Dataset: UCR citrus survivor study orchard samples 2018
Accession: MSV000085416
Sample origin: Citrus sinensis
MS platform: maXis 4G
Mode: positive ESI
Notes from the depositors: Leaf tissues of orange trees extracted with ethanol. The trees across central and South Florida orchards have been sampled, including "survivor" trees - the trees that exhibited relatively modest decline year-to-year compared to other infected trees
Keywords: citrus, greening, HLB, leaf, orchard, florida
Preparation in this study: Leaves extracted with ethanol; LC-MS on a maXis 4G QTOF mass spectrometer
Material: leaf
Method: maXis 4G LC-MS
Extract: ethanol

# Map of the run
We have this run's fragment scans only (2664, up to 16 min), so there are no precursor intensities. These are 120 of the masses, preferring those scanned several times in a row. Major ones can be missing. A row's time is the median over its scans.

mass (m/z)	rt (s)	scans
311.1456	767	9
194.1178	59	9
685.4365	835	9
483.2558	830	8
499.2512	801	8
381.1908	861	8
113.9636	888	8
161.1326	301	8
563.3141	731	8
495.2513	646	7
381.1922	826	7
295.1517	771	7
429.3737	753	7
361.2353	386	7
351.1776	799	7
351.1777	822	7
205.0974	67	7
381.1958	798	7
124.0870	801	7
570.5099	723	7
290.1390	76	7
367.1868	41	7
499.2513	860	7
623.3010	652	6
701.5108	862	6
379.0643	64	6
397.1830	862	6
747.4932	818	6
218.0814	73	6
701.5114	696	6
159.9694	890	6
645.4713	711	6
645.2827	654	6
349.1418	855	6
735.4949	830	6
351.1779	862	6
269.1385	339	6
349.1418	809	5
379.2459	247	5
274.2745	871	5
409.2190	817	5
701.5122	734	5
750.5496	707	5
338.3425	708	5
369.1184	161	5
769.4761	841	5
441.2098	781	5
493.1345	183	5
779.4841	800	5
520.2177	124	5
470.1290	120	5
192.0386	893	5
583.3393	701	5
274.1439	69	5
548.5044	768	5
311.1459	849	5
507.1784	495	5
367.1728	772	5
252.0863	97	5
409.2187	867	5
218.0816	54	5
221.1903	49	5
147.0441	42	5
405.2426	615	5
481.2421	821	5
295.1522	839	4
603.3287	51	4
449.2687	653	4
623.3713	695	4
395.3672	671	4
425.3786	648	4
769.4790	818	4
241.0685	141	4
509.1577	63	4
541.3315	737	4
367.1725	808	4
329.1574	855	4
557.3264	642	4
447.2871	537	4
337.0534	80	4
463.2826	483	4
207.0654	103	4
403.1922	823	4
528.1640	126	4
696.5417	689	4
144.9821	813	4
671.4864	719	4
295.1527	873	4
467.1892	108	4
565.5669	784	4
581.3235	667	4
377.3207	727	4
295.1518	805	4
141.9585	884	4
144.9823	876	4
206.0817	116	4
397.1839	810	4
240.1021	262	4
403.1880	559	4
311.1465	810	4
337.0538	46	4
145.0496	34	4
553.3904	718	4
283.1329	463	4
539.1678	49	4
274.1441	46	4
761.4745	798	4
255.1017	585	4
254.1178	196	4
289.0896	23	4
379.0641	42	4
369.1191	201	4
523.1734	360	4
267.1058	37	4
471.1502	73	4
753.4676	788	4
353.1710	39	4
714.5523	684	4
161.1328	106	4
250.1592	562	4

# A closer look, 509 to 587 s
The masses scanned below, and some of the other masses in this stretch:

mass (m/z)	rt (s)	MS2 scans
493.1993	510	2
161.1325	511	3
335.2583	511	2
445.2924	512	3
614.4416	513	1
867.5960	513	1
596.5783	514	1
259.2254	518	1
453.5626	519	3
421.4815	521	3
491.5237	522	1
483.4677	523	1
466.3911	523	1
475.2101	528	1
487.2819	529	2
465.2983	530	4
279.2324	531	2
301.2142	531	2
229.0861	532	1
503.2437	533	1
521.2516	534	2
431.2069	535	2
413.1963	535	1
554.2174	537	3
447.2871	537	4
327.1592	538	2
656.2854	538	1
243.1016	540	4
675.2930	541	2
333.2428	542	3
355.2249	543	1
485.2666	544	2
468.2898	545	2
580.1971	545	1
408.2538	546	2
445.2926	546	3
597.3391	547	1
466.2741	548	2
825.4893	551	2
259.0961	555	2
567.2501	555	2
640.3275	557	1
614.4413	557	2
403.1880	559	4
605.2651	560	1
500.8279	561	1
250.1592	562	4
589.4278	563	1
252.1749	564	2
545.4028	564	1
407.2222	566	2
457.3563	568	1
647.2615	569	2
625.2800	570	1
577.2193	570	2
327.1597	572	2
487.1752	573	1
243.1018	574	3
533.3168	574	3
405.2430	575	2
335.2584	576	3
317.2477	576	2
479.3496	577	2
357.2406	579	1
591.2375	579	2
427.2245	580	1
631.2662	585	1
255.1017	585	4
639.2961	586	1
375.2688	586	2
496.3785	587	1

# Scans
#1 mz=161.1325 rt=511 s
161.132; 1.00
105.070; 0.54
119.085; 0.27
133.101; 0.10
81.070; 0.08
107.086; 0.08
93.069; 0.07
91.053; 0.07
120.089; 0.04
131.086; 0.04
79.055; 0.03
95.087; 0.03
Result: The ion is C12H17+. Estimated probability 0.99.
Peak formulas, by exact mass:
m/z 79.055 C6H7+
m/z 81.070 C6H9+
m/z 91.053 C7H7+
m/z 93.069 C7H9+
m/z 105.070 C8H9+
m/z 107.086 C8H11+
m/z 119.085 C9H11+
m/z 131.086 C10H11+
m/z 133.101 C10H13+
m/z 161.132 C12H17+ (precursor)

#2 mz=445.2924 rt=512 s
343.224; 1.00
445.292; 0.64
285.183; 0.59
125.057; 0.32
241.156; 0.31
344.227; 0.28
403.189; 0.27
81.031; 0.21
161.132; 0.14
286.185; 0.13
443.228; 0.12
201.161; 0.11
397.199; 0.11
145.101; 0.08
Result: C25H42NaO5+; most likely C25H42O5 as [M+Na]+. No structure assigned. Estimated probability 0.93. Class: Prenol lipids.
Peak formulas, by exact mass:
m/z 81.031 C3H6NaO+
m/z 125.057 C5H10NaO2+
m/z 145.101 C11H13+
m/z 161.132 C12H17+
m/z 241.156 C15H22NaO+
m/z 285.183 C17H26NaO2+
m/z 343.224 C20H32NaO3+
m/z 445.292 C25H42NaO5+ (precursor)

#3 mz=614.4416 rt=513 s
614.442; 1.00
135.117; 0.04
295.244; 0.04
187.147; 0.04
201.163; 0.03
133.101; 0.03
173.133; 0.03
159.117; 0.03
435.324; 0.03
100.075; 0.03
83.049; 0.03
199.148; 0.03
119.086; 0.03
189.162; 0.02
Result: The ion is C37H60NO6+. Estimated probability 0.94.
Peak formulas, by exact mass:
m/z 83.049 C5H7O+
m/z 119.086 C9H11+
m/z 133.101 C10H13+
m/z 135.117 C10H15+
m/z 159.117 C12H15+
m/z 173.133 C13H17+
m/z 187.147 C14H19+
m/z 199.148 C15H19+
m/z 201.163 C15H21+
m/z 435.324 C30H43O2+
m/z 614.442 C37H60NO6+ (precursor)

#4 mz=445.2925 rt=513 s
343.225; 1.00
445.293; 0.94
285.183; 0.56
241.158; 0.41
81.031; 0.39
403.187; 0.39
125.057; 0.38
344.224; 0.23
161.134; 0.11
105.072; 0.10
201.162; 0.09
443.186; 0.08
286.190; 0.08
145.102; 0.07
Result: C25H42NaO5+; most likely C25H42O5 as [M+Na]+. No structure assigned. Estimated probability 0.93. Class: Prenol lipids.
Peak formulas, by exact mass:
m/z 81.031 C3H6NaO+
m/z 125.057 C5H10NaO2+
m/z 145.102 C11H13+
m/z 241.158 C17H21O+
m/z 285.183 C17H26NaO2+
m/z 445.293 C25H42NaO5+ (precursor)

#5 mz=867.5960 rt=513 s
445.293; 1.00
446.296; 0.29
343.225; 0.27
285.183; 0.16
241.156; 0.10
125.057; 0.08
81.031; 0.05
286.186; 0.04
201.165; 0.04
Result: Appears at about the same time as scan 2, and together they fit one molecule, C25H42O5, as [M+Na]+ there and [2M+Na]+ here. That would make the ion C50H84NaO10+.
Peak formulas, by exact mass:
m/z 81.031 C3H6NaO+
m/z 125.057 C5H10NaO2+
m/z 241.156 C15H22NaO+
m/z 285.183 C17H26NaO2+
m/z 343.225 C20H32NaO3+

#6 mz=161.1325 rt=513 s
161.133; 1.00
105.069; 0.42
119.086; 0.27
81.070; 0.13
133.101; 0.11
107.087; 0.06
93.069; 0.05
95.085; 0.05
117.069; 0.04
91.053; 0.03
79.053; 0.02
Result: The ion is C12H17+. Estimated probability 0.99.
Peak formulas, by exact mass:
m/z 81.070 C6H9+
m/z 95.085 C7H11+
m/z 105.069 C8H9+
m/z 117.069 C9H9+
m/z 119.086 C9H11+
m/z 133.101 C10H13+
m/z 161.133 C12H17+ (precursor)

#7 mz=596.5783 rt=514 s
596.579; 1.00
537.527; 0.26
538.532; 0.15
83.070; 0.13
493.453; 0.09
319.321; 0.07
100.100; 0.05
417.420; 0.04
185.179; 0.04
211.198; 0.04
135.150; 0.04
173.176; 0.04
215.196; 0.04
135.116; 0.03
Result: Fragments with one fitting formula: 173.176 C8H21N4+, 135.116 C10H15+. No formula scored well. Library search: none.

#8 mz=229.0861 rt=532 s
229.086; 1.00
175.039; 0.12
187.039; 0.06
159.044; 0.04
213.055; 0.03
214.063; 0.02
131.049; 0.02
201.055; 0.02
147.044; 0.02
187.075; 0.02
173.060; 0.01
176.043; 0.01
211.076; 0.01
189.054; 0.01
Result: The ion is C14H13O3+. Estimated probability 1.00.
Peak formulas, by exact mass:
m/z 131.049 C9H7O+
m/z 147.044 C9H7O2+
m/z 159.044 C10H7O2+
m/z 173.060 C11H9O2+
m/z 175.039 C10H7O3+
m/z 187.039 C11H7O3+
m/z 187.075 C12H11O2+
m/z 189.054 C11H9O3+
m/z 201.055 C12H9O3+
m/z 211.076 C14H11O2+
m/z 213.055 C13H9O3+
m/z 214.063 C13H10O3+•
m/z 229.086 C14H13O3+ (precursor)

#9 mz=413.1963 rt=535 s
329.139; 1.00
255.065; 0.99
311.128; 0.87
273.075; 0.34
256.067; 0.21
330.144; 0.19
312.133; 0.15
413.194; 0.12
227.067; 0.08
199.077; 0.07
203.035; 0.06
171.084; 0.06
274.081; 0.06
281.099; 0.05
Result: The ion is C24H29O6+. Estimated probability 0.96.
Peak formulas, by exact mass:
m/z 203.035 C11H7O4+
m/z 255.065 C15H11O4+
m/z 273.075 C15H13O5+
m/z 311.128 C19H19O4+
m/z 329.139 C19H21O5+
m/z 413.194 C24H29O6+ (precursor)

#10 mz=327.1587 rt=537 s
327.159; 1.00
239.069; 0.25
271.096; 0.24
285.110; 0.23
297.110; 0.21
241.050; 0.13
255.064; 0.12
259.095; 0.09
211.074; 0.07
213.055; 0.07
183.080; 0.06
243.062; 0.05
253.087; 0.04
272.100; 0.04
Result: C20H23O4+; most likely C20H22O4 as [M+H]+. No structure assigned. Estimated probability 0.99.
Chance of each structure for C20H22O4 [M+H]+:
Dentatin, C=CC(C)(C)c1c2c(c(OC)c3ccc(=O)oc13)C=CC(C)(C)O2: 29%
C=CC(C)(C)c1c(OC)c2c(c3ccc(=O)oc13)OC(C)(C)C=C2: 17%
none of these: 54%
Peak formulas, by exact mass:
m/z 183.080 C13H11O+
m/z 213.055 C13H9O3+
m/z 239.069 C15H11O3+
m/z 241.050 C14H9O4+
m/z 253.087 C16H13O3+
m/z 255.064 C15H11O4+
m/z 271.096 C16H15O4+
m/z 327.159 C20H23O4+ (precursor)

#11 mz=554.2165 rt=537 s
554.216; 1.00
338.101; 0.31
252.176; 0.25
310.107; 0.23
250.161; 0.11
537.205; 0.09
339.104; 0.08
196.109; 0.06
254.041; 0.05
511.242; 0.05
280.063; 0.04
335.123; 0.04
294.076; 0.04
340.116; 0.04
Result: The ion is best explained as C26H29FN7O6+.
Peak formulas, by exact mass:
m/z 250.161 C15H21FNO+
m/z 252.176 C15H23FNO+
m/z 294.076 C17H12NO4+
m/z 554.216 C26H29FN7O6+ (precursor)

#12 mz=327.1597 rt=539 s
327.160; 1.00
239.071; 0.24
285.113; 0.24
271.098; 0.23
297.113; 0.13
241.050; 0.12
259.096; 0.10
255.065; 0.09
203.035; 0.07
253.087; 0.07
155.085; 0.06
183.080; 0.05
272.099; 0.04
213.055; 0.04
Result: C20H23O4+; most likely C20H22O4 as [M+H]+. No structure assigned. Estimated probability 0.98.
Chance of each structure for C20H22O4 [M+H]+:
Dentatin, C=CC(C)(C)c1c2c(c(OC)c3ccc(=O)oc13)C=CC(C)(C)O2: 29%
C=CC(C)(C)c1c(OC)c2c(c3ccc(=O)oc13)OC(C)(C)C=C2: 17%
none of these: 54%
Peak formulas, by exact mass:
m/z 155.085 C12H11+
m/z 183.080 C13H11O+
m/z 213.055 C13H9O3+
m/z 239.071 C15H11O3+
m/z 241.050 C14H9O4+
m/z 255.065 C15H11O4+
m/z 259.096 C15H15O4+
m/z 297.113 C18H17O4+
m/z 327.160 C20H23O4+ (precursor)

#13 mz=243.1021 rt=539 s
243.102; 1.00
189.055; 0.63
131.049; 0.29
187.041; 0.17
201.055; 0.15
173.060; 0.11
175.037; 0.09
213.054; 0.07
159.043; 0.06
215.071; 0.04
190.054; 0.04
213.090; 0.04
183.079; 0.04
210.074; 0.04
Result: The ion is C15H15O3+. Estimated probability 1.00. Class: Coumarins and derivatives.
Peak formulas, by exact mass:
m/z 131.049 C9H7O+
m/z 159.043 C10H7O2+
m/z 173.060 C11H9O2+
m/z 189.055 C11H9O3+
m/z 201.055 C12H9O3+
m/z 213.054 C13H9O3+
m/z 213.090 C14H13O2+
m/z 215.071 C13H11O3+
m/z 243.102 C15H15O3+ (precursor)

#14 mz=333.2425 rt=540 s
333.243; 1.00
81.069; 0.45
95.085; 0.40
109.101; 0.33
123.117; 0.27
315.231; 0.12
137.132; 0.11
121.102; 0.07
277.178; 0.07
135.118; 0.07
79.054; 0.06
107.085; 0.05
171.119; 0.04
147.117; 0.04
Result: C21H33O3+; most likely C21H32O3 as [M+H]+. No structure assigned. Estimated probability 0.72.
Peak formulas, by exact mass:
m/z 79.054 C6H7+
m/z 81.069 C6H9+
m/z 95.085 C7H11+
m/z 107.085 C8H11+
m/z 109.101 C8H13+
m/z 123.117 C9H15+
m/z 137.132 C10H17+
m/z 147.117 C11H15+
m/z 315.231 C21H31O2+
m/z 333.243 C21H33O3+ (precursor)

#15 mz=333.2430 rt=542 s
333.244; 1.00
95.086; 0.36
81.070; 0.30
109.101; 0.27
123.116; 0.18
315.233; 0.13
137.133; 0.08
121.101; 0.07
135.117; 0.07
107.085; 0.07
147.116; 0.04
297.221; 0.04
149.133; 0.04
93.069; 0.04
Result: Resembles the [M+H-H2O]+ spectrum of a known compound (CC(=CCCC(C)C1CCC(C)C12CC=C(C)C(O)C2)CO, m/z 289.2526); the precursor differs by +CO2. Ion formula C21H33O3+. The link is tentative.
Peak formulas, by exact mass:
m/z 81.070 C6H9+
m/z 93.069 C7H9+
m/z 95.086 C7H11+
m/z 107.085 C8H11+
m/z 109.101 C8H13+
m/z 121.101 C9H13+
m/z 123.116 C9H15+
m/z 135.117 C10H15+
m/z 137.133 C10H17+
m/z 149.133 C11H17+
m/z 333.244 C21H33O3+ (precursor)

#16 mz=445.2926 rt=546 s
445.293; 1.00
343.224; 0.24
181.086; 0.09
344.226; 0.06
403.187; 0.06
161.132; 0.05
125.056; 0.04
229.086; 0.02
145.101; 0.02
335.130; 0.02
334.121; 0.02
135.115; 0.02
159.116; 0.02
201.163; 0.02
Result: C25H42NaO5+; most likely C25H42O5 as [M+Na]+. No structure assigned. Estimated probability 0.94. Class: Prenol lipids.
Peak formulas, by exact mass:
m/z 145.101 C11H13+
m/z 159.116 C12H15+
m/z 161.132 C12H17+
m/z 181.086 C10H13O3+
m/z 201.163 C15H21+
m/z 343.224 C20H32NaO3+
m/z 445.293 C25H42NaO5+ (precursor)

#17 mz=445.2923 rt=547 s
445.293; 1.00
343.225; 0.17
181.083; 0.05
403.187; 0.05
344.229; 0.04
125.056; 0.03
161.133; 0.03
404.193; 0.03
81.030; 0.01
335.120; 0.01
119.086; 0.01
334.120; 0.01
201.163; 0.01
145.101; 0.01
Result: C25H42NaO5+; most likely C25H42O5 as [M+Na]+. No structure assigned. Estimated probability 0.96.
Peak formulas, by exact mass:
m/z 81.030 C3H6NaO+
m/z 119.086 C9H11+
m/z 125.056 C5H10NaO2+
m/z 145.101 C11H13+
m/z 161.133 C12H17+
m/z 181.083 C8H14NaO3+
m/z 343.225 C20H32NaO3+
m/z 445.293 C25H42NaO5+ (precursor)

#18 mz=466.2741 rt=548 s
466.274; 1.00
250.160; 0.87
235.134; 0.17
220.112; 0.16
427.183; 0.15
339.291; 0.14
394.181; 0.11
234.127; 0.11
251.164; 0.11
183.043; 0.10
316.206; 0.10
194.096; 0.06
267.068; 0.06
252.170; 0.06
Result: Candidate ion formulas, none certain: C24H40N3O4S+, score 0.11. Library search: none.

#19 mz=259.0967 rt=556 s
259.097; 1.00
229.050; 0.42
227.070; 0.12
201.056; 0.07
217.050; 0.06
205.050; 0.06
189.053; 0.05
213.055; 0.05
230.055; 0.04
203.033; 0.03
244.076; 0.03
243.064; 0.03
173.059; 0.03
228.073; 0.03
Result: C15H15O4+; most likely C15H14O4 as [M+H]+. No structure assigned. Estimated probability 0.90. Class: Coumarins and derivatives.
Chance of each structure for C15H14O4 [M+H]+:
Xanthoxyletin, COc1c2c(cc3oc(=O)ccc13)OC(C)(C)C=C2: 24%
5-Methoxyseselin, COc1cc2c(c3oc(=O)ccc13)C=CC(C)(C)O2: 7%
none of these: 69%
Peak formulas, by exact mass:
m/z 173.059 C11H9O2+
m/z 203.033 C11H7O4+
m/z 205.050 C11H9O4+
m/z 213.055 C13H9O3+
m/z 217.050 C12H9O4+
m/z 227.070 C14H11O3+
m/z 229.050 C13H9O4+
m/z 259.097 C15H15O4+ (precursor)

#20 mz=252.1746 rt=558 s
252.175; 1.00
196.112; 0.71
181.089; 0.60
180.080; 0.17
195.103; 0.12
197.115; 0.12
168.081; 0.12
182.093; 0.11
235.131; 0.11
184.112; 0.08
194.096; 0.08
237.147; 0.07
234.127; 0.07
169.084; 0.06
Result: C18H22N+; most likely C18H21N as [M+H]+. No structure assigned. Estimated probability 0.90.
Peak formulas, by exact mass:
m/z 168.081 C12H10N+
m/z 180.080 C13H10N+
m/z 181.089 C13H11N+•
m/z 184.112 C13H14N+
m/z 194.096 C14H12N+
m/z 195.103 C14H13N+•
m/z 196.112 C14H14N+
m/z 252.175 C18H22N+ (precursor)

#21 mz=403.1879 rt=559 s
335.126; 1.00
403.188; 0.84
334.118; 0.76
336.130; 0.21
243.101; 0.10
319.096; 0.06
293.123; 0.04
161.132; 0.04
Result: C24H28NaO4+; most likely C24H28O4 as [M+Na]+. No structure assigned. Estimated probability 0.96.
Chance of each structure for C24H28O4 [M+Na]+:
Ponfolin, C=CC(C)(C)Oc1c2c(c(C(C)(C)C=C)c3oc(=O)ccc13)OC(C)(C)C=C2: 26%
Clausarin, C=CC(C)(C)c1cc2c(O)c3c(c(C(C)(C)C=C)c2oc1=O)OC(C)(C)C=C3: 4%
none of these: 70%
Peak formulas, by exact mass:
m/z 161.132 C12H17+
m/z 243.101 C15H15O3+
m/z 334.118 C19H19NaO4+•
m/z 335.126 C19H20NaO4+
m/z 403.188 C24H28NaO4+ (precursor)

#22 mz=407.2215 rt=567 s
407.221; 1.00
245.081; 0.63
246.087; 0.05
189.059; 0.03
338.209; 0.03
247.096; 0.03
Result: Tentative composition C26H31O4+. Estimated probability 0.64.
Peak formulas, by exact mass:
m/z 245.081 C14H13O4+
m/z 247.096 C14H15O4+
m/z 407.221 C26H31O4+ (precursor)

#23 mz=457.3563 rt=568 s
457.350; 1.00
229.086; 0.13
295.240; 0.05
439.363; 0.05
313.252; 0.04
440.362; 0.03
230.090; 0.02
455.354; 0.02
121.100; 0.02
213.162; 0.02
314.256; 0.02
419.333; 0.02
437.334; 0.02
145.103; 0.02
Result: No formula scored well. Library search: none.

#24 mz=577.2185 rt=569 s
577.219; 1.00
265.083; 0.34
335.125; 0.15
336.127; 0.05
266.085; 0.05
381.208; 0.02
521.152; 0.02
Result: C34H34NaO7+; most likely C34H34O7 as [M+Na]+. No structure assigned. Estimated probability 0.98. Class: Coumarins and derivatives.
Chance of each structure for C34H34O7 [M+Na]+:
C=CC(C)(C)c1c2c3c(c4ccc(=O)oc14)OC(C)(C=Cc1c(OC)ccc4ccc(=O)oc14)CC3CC(C)(C)O2: 12%
C=CC(C)(C)c1c2c3c(c4ccc(=O)oc14)OC(C)(C=Cc1cc4ccc(=O)oc4cc1OC)CC3CC(C)(C)O2 (in silico): 7%
none of these: 81%
Peak formulas, by exact mass:
m/z 265.083 C15H14NaO3+
m/z 335.125 C19H20NaO4+

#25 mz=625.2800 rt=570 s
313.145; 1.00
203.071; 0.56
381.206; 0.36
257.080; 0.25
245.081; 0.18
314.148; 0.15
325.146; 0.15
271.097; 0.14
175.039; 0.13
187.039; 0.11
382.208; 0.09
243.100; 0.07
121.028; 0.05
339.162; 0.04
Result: The ion is C38H41O8+.

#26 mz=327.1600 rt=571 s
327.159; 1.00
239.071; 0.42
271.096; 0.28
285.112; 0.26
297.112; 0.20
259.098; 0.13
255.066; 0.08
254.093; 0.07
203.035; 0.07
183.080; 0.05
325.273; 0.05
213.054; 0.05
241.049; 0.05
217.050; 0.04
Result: C20H23O4+; most likely C20H22O4 as [M+H]+. No structure assigned. Estimated probability 0.95.
Chance of each structure for C20H22O4 [M+H]+:
Dentatin, C=CC(C)(C)c1c2c(c(OC)c3ccc(=O)oc13)C=CC(C)(C)O2: 29%
C=CC(C)(C)c1c(OC)c2c(c3ccc(=O)oc13)OC(C)(C)C=C2: 17%
none of these: 54%
Peak formulas, by exact mass:
m/z 183.080 C13H11O+
m/z 213.054 C13H9O3+
m/z 217.050 C12H9O4+
m/z 239.071 C15H11O3+
m/z 241.049 C14H9O4+
m/z 255.066 C15H11O4+
m/z 271.096 C16H15O4+
m/z 285.112 C17H17O4+
m/z 297.112 C18H17O4+
m/z 327.159 C20H23O4+ (precursor)

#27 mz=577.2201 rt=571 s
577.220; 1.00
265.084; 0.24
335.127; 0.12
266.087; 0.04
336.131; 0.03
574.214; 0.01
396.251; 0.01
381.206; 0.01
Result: C34H34NaO7+; most likely C34H34O7 as [M+Na]+. No structure assigned. Estimated probability 0.99. Class: Coumarins and derivatives.
Chance of each structure for C34H34O7 [M+Na]+:
C=CC(C)(C)c1c2c3c(c4ccc(=O)oc14)OC(C)(C=Cc1c(OC)ccc4ccc(=O)oc14)CC3CC(C)(C)O2: 12%
C=CC(C)(C)c1c2c3c(c4ccc(=O)oc14)OC(C)(C=Cc1cc4ccc(=O)oc4cc1OC)CC3CC(C)(C)O2 (in silico): 7%
none of these: 81%
Peak formulas, by exact mass:
m/z 265.084 C15H14NaO3+
m/z 381.206 C24H29O4+
m/z 577.220 C34H34NaO7+ (precursor)

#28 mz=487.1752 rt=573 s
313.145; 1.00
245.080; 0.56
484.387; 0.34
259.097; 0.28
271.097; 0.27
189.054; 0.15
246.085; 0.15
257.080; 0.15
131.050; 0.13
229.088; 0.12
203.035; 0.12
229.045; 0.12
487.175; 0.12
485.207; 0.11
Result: The ion is C29H27O7+. This scan alone may not settle the call.

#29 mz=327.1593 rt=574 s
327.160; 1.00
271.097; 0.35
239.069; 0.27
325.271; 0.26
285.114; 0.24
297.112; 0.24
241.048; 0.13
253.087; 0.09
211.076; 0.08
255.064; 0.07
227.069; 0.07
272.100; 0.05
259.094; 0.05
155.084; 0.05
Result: The ion is C20H23O4+. This scan alone may not settle the call.

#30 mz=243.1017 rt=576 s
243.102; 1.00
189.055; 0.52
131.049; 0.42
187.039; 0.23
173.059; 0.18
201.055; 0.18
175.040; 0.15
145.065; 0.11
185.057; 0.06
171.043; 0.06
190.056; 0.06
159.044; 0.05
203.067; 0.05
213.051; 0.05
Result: The ion is C15H15O3+. Estimated probability 1.00. Class: Coumarins and derivatives.
Peak formulas, by exact mass:
m/z 131.049 C9H7O+
m/z 145.065 C10H9O+
m/z 159.044 C10H7O2+
m/z 173.059 C11H9O2+
m/z 175.040 C10H7O3+
m/z 187.039 C11H7O3+
m/z 189.055 C11H9O3+
m/z 201.055 C12H9O3+
m/z 243.102 C15H15O3+ (precursor)

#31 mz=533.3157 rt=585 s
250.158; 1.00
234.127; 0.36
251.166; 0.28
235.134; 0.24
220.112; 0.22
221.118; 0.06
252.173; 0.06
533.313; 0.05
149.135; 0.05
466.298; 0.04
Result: Candidate ion formulas, none certain: C28H45N4O4S+, score 0.13. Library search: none.

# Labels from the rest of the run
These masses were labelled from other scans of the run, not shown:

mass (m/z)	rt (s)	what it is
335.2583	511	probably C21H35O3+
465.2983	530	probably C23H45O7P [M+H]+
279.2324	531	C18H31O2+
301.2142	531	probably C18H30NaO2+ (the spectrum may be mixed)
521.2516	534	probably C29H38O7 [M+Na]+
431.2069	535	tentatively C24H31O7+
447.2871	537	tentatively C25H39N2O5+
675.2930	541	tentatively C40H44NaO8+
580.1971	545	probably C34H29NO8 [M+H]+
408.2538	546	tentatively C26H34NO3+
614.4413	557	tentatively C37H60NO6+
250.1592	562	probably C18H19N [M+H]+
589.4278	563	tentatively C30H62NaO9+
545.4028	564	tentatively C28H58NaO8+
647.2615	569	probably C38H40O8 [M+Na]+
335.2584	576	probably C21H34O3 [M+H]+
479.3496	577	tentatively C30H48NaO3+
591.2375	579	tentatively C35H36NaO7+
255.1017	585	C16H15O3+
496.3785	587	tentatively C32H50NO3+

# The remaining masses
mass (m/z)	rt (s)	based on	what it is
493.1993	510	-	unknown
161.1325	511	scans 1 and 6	C12H17+
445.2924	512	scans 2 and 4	probably C25H42O5 [M+Na]+
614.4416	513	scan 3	C37H60NO6+
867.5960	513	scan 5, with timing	probably [2M+Na]+ of the molecule that gives 445.2924 (C25H42O5)
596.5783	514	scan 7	unknown
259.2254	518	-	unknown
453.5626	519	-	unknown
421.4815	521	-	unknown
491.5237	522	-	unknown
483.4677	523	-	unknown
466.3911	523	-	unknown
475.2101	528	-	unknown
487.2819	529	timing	probably [M+Na]+ of the molecule that gives 465.2983 (C23H45O7P)
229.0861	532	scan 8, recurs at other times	C14H13O3+ (perhaps background, or a peak's tail)
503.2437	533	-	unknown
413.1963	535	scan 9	C24H29O6+
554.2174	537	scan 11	C26H29FN7O6+
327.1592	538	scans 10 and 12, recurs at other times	probably C20H22O4 [M+H]+ (perhaps background, or a peak's tail)
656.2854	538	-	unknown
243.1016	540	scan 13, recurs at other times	C15H15O3+ (perhaps background, or a peak's tail)
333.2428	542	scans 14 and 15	probably C21H32O3 [M+H]+
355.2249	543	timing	probably [M+Na]+ of the molecule that gives 333.2428 (C21H32O3)
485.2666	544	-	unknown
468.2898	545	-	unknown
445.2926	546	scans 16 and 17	probably C25H42O5 [M+Na]+
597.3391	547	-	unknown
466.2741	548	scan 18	unknown
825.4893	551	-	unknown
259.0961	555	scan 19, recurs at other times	probably C15H14O4 [M+H]+ (perhaps background, or a peak's tail)
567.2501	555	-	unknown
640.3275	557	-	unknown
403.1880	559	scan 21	probably C24H28O4 [M+Na]+
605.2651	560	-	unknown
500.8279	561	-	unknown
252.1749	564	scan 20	probably C18H21N [M+H]+
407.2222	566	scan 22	tentatively C26H31O4+
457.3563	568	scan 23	unknown
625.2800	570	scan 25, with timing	probably [M+H]+ of the molecule that gives 647.2615 (C38H40O8)
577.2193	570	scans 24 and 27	probably C34H34O7 [M+Na]+
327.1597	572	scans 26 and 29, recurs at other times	probably C20H22O4 [M+H]+ (perhaps background, or a peak's tail)
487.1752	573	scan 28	probably C29H27O7+
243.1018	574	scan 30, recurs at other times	C15H15O3+ (perhaps background, or a peak's tail)
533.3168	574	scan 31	unknown
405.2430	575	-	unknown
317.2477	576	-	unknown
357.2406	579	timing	probably [M+Na]+ of the molecule that gives 335.2584 (C21H34O3)
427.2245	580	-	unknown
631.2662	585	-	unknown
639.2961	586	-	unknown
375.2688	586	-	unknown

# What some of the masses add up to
- At 512 s, 2 masses probably come from one molecule, C25H42O5: 445.2924 [M+Na]+ and 867.5960 [2M+Na]+.
- At 530 s, 2 masses probably come from one molecule, C23H45O7P: 465.2983 [M+H]+ and 487.2819 [M+Na]+.
- At 542 s, 2 masses probably come from one molecule, C21H32O3: 333.2428 [M+H]+ and 355.2249 [M+Na]+.
- At 569 s, 2 masses probably come from one molecule, C38H40O8: 647.2615 [M+Na]+ and 625.2800 [M+H]+.
- At 576 s, 2 masses probably come from one molecule, C21H34O3: 335.2584 [M+H]+ and 357.2406 [M+Na]+.